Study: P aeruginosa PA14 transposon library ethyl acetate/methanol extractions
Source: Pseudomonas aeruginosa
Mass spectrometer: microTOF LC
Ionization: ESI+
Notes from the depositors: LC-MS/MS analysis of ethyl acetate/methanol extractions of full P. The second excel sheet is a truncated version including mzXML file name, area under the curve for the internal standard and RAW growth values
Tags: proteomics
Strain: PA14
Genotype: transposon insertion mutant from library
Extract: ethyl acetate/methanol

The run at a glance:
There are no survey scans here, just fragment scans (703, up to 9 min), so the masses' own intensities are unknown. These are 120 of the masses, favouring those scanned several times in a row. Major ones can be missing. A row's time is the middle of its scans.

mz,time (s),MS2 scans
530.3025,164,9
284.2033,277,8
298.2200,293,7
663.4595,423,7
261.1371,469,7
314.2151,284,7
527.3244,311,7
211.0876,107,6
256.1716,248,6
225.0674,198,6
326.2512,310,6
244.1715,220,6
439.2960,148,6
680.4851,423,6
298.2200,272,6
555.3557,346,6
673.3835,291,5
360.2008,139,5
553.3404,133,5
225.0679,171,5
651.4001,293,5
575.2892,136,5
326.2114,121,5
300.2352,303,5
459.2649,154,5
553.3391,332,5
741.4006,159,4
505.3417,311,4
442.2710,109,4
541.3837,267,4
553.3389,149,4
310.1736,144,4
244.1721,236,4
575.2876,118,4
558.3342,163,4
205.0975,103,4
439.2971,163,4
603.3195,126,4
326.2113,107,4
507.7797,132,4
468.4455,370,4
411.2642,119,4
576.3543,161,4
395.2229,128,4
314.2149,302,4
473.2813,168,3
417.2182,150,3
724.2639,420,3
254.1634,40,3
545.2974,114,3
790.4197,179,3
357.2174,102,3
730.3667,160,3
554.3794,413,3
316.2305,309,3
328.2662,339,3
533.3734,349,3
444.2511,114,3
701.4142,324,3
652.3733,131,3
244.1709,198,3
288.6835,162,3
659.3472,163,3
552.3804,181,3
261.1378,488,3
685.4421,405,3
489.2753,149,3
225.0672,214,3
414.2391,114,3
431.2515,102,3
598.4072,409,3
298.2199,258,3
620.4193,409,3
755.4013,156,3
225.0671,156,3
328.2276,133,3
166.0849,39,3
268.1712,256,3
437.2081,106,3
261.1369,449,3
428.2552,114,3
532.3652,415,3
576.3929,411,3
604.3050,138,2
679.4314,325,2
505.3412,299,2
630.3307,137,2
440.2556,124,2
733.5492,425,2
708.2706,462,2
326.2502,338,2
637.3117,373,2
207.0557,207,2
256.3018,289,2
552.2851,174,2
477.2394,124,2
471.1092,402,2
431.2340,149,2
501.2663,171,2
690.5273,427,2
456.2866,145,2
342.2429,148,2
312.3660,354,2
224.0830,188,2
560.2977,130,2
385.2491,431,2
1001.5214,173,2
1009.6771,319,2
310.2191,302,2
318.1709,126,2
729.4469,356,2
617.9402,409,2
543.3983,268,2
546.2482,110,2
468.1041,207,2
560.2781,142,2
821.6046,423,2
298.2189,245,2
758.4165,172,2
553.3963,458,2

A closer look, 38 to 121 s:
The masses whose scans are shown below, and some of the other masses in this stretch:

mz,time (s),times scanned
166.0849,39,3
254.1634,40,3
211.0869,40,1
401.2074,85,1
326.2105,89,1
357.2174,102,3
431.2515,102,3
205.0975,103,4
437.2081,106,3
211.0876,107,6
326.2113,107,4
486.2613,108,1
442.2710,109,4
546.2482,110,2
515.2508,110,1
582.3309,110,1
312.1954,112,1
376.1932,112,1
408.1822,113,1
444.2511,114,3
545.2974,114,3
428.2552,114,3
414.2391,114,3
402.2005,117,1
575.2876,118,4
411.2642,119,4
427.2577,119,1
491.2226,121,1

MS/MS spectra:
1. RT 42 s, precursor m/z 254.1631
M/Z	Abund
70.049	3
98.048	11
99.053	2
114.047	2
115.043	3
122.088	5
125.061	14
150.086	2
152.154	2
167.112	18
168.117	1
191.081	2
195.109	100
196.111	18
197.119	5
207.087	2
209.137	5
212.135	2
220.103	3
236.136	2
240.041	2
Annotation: Tentative composition C11H20N5O2+. A better scan would help confirm this.
Candidates for C11H19N5O2 [M+H]+, with the chance of each:
  Verpacamide A, NC(N)=NCCCC1NC(=O)C2CCCN2C1=O: 0.24
  something else: 0.76

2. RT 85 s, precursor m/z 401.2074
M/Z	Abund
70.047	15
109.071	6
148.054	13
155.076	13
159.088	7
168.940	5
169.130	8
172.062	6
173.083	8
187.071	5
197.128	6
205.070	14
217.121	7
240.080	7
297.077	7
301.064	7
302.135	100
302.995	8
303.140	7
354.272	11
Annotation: C17H29N4O7+; most likely C17H28N4O7 as [M+H]+. No structure assigned. Likely class: Polypeptides. A better scan would help confirm this.
Candidates for C17H28N4O7 [M+H]+, with the chance of each:
  CC(C)C(N)C(=O)N1CCCC1C(=O)NCC(=O)NC(CCC(=O)O)C(=O)O (in silico): 0.16
  something else: 0.84

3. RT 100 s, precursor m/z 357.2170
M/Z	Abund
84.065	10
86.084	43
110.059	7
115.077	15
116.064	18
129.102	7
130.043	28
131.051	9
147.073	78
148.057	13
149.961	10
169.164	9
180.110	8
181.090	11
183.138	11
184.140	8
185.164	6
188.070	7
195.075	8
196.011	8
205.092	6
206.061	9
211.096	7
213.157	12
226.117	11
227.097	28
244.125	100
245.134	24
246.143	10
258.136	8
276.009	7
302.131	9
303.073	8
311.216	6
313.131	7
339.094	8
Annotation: The ion is C16H29N4O5+. A better scan would help confirm this. Much of the strong signal is not assigned to this ion.

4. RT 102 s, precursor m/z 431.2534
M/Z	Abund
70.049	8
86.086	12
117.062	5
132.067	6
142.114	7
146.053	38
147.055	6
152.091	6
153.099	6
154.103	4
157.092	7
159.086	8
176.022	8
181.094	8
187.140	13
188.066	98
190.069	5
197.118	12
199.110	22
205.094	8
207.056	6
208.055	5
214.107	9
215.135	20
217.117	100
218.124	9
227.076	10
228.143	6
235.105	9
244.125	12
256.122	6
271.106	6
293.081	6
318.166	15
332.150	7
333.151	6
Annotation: Tentative composition C24H35N2O5+. A better scan would help confirm this.

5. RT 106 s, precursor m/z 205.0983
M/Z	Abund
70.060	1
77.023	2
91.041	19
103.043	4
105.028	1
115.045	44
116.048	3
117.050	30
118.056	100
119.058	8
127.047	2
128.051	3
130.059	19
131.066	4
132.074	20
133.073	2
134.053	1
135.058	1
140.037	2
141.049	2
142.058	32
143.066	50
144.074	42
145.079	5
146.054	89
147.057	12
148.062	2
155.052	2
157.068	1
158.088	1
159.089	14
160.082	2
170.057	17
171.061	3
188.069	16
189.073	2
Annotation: Losses from the precursor: NH3 to 188.069. C11H13N2O2+; most likely C11H12N2O2 as [M+H]+. No structure assigned. Much of the strong signal is not assigned to this ion.

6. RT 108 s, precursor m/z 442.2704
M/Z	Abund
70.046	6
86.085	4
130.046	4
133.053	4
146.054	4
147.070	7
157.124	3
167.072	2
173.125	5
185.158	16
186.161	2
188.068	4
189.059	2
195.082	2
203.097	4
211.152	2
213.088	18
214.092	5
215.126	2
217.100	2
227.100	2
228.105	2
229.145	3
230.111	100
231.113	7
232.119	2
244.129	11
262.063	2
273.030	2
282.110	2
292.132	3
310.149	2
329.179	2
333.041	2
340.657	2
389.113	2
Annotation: C20H36N5O6+; most likely C20H35N5O6 as [M+H]+. No structure assigned. A better scan would help confirm this.

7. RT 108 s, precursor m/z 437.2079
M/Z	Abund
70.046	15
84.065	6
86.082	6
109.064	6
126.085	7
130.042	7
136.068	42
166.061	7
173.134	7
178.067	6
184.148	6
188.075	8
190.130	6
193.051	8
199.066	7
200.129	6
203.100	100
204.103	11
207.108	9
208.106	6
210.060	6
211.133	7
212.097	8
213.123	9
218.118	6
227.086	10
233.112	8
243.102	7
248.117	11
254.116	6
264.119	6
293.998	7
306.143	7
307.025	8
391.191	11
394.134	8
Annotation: C20H29N4O7+; most likely C20H28N4O7 as [M+H]+. No structure assigned. Likely class: Polypeptides. A better scan would help confirm this.
Candidates for C20H28N4O7 [M+H]+, with the chance of each:
  CC(NC(=O)C(N)Cc1ccc(O)cc1)C(=O)N1CCCC1C(=O)NC(CO)C(=O)O (in silico): 0.08
  CC(N)C(=O)NC(Cc1ccc(O)cc1)C(=O)N1CCCC1C(=O)NC(CO)C(=O)O (in silico): 0.05
  something else: 0.87

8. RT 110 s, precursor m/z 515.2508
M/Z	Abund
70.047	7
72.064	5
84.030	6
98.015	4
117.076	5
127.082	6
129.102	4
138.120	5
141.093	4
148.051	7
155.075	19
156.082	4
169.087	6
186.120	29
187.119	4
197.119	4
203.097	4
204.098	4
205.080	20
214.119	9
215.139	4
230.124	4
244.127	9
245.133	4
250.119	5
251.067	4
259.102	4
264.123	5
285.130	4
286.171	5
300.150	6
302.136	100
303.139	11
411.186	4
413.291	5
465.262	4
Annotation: C21H35N6O9+; most likely C21H34N6O9 as [M+H]+. No structure assigned. A better scan would help confirm this.
Candidates for C21H34N6O9 [M+H]+, with the chance of each:
  CC(C)C(NC(=O)C(N)CC(N)=O)C(=O)N1CCCC1C(=O)NCC(=O)NC(CCC(=O)O)C(=O)O (in silico): 0.10
  something else: 0.90

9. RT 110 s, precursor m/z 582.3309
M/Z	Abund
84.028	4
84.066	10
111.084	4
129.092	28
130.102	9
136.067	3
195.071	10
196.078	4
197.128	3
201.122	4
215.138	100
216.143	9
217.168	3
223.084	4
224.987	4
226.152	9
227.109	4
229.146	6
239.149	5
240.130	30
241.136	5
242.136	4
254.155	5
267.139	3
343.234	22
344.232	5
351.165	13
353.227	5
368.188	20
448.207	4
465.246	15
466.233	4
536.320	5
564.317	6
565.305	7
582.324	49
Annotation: C26H44N7O8+; most likely C26H43N7O8 as [M+H]+. No structure assigned. Likely class: Polypeptides. A better scan would help confirm this.
Candidates for C26H43N7O8 [M+H]+, with the chance of each:
  CC(C)C(NC(=O)C1CCCN1C(=O)C(CCCCN)NC(=O)C(CCC(N)=O)NC(=O)C1CCC(=O)N1)C(=O)O (in silico): 0.14
  something else: 0.86

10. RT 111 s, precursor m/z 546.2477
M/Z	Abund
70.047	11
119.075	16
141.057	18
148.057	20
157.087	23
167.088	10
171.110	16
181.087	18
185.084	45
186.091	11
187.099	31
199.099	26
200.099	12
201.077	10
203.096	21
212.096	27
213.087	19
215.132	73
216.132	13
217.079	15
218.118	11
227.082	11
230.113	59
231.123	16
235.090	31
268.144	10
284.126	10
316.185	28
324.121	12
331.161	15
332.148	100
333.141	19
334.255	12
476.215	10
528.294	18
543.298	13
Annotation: C22H36N5O11+; most likely C22H35N5O11 as [M+H]+. No structure assigned. A better scan would help confirm this.

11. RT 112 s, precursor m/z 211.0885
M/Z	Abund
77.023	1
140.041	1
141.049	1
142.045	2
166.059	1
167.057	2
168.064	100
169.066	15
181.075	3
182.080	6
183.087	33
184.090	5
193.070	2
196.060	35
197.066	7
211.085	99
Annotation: Tentative composition C13H11N2O+. A better scan would help confirm this. Much of the strong signal is not assigned to this ion.

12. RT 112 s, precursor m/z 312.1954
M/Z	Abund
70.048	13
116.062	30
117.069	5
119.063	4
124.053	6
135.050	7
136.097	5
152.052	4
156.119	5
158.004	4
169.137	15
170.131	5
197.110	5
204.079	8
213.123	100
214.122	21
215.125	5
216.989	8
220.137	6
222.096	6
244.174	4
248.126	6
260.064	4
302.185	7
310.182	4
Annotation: Tentatively Val-pro-pro, CC(C)C(N)C(=O)N1CCCC1C(=O)N1CCCC1C(=O)O or a related isomer (C15H25N3O4, [M+H]+). A better scan would help confirm this.
Candidates for C15H25N3O4 [M+H]+, with the chance of each:
  Val-pro-pro, CC(C)C(N)C(=O)N1CCCC1C(=O)N1CCCC1C(=O)O: 0.35
  CCCC(N)C(=O)N1CCCC1C(=O)N1CCCC1C(=O)O (in silico): 0.05
  something else: 0.60

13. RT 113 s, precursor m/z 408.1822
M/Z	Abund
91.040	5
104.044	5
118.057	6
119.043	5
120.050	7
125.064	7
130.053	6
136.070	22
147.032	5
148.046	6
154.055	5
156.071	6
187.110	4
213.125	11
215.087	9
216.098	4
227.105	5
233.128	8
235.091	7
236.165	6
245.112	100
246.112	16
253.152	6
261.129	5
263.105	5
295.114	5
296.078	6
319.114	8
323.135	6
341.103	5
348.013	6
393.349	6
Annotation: Tentatively Tyr-Pro-Glu, NC(Cc1ccc(O)cc1)C(=O)N1CCCC1C(=O)NC(CCC(=O)O)C(=O)O or a related isomer (C19H25N3O7, [M+H]+). A better scan would help confirm this.

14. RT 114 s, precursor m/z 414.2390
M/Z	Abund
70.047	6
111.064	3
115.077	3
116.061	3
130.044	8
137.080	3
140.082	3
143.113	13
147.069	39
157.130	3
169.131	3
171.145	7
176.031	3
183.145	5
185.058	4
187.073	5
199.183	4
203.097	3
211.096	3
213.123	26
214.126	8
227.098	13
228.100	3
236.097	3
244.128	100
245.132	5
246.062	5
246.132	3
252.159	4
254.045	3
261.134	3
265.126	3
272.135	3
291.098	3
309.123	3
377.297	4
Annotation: C18H32N5O6+; most likely C18H31N5O6 as [M+H]+. No structure assigned. A better scan would help confirm this.

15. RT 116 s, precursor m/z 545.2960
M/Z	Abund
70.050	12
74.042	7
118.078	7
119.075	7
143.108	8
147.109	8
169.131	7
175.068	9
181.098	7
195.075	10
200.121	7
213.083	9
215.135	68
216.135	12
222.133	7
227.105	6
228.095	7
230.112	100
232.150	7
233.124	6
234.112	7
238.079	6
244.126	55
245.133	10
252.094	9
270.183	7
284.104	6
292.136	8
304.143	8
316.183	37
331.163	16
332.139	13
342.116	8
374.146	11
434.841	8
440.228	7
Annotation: C23H41N6O9+; most likely C23H40N6O9 as [M+H]+. No structure assigned. A better scan would help confirm this.
Candidates for C23H40N6O9 [M+H]+, with the chance of each:
  CC(C)C(NC(=O)C1CCCN1C(=O)C(NC(=O)C(CCC(N)=O)NC(=O)C(N)C(C)O)C(C)O)C(=O)O (in silico): 0.11
  something else: 0.89

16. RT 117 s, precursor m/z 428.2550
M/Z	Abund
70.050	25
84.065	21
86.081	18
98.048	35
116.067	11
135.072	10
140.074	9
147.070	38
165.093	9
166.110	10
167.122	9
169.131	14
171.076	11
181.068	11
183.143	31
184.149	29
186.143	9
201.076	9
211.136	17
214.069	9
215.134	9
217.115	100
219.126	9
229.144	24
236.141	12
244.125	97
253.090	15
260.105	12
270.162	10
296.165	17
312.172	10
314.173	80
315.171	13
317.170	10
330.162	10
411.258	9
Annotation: C19H34N5O6+; most likely C19H33N5O6 as [M+H]+. No structure assigned. A better scan would help confirm this.
Candidates for C19H33N5O6 [M+H]+, with the chance of each:
  CCC(C)C(NC(=O)C(C)N)C(=O)N1CCCC1C(=O)NC(CCC(N)=O)C(=O)O (in silico): 0.11
  CC(C)CC(NC(=O)C(C)N)C(=O)N1CCCC1C(=O)NC(CCC(N)=O)C(=O)O (in silico): 0.07
  something else: 0.82

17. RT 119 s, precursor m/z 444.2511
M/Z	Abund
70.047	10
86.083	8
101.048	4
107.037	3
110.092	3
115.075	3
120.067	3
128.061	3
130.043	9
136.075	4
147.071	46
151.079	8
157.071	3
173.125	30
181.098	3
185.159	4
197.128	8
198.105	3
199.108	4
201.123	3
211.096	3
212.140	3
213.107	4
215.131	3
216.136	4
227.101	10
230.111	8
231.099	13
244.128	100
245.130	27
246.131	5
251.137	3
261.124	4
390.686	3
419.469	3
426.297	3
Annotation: Tentative composition C19H34N5O7+. A better scan would help confirm this.

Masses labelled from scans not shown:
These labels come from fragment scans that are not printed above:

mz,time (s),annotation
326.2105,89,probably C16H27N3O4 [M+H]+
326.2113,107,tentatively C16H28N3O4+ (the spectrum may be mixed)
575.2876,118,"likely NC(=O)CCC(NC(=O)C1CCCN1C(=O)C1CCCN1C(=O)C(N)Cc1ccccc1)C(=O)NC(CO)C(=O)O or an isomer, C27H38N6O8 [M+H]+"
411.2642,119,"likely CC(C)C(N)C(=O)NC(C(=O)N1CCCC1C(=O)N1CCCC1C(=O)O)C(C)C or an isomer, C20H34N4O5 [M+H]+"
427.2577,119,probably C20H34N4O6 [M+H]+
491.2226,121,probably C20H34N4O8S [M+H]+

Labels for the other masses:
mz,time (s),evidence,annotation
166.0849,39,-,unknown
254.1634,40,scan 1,tentatively C11H20N5O2+
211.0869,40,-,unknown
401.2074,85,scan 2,probably C17H28N4O7 [M+H]+
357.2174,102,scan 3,probably C16H29N4O5+ (the spectrum may be mixed)
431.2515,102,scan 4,tentatively C24H35N2O5+
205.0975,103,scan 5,probably C11H12N2O2 [M+H]+ (the spectrum may be mixed)
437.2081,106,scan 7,probably C20H28N4O7 [M+H]+
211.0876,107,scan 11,tentatively C13H11N2O+ (the spectrum may be mixed)
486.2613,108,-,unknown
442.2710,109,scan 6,probably C20H35N5O6 [M+H]+
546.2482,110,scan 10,probably C22H35N5O11 [M+H]+
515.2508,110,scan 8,probably C21H34N6O9 [M+H]+
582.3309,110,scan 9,probably C26H43N7O8 [M+H]+
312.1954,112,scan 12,"tentatively Val-pro-pro or an isomer, C15H25N3O4 [M+H]+"
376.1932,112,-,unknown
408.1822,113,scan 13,"tentatively Tyr-Pro-Glu or an isomer, C19H25N3O7 [M+H]+"
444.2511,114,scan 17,tentatively C19H34N5O7+
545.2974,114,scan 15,probably C23H40N6O9 [M+H]+
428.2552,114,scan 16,probably C19H33N5O6 [M+H]+
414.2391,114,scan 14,probably C18H31N5O6 [M+H]+
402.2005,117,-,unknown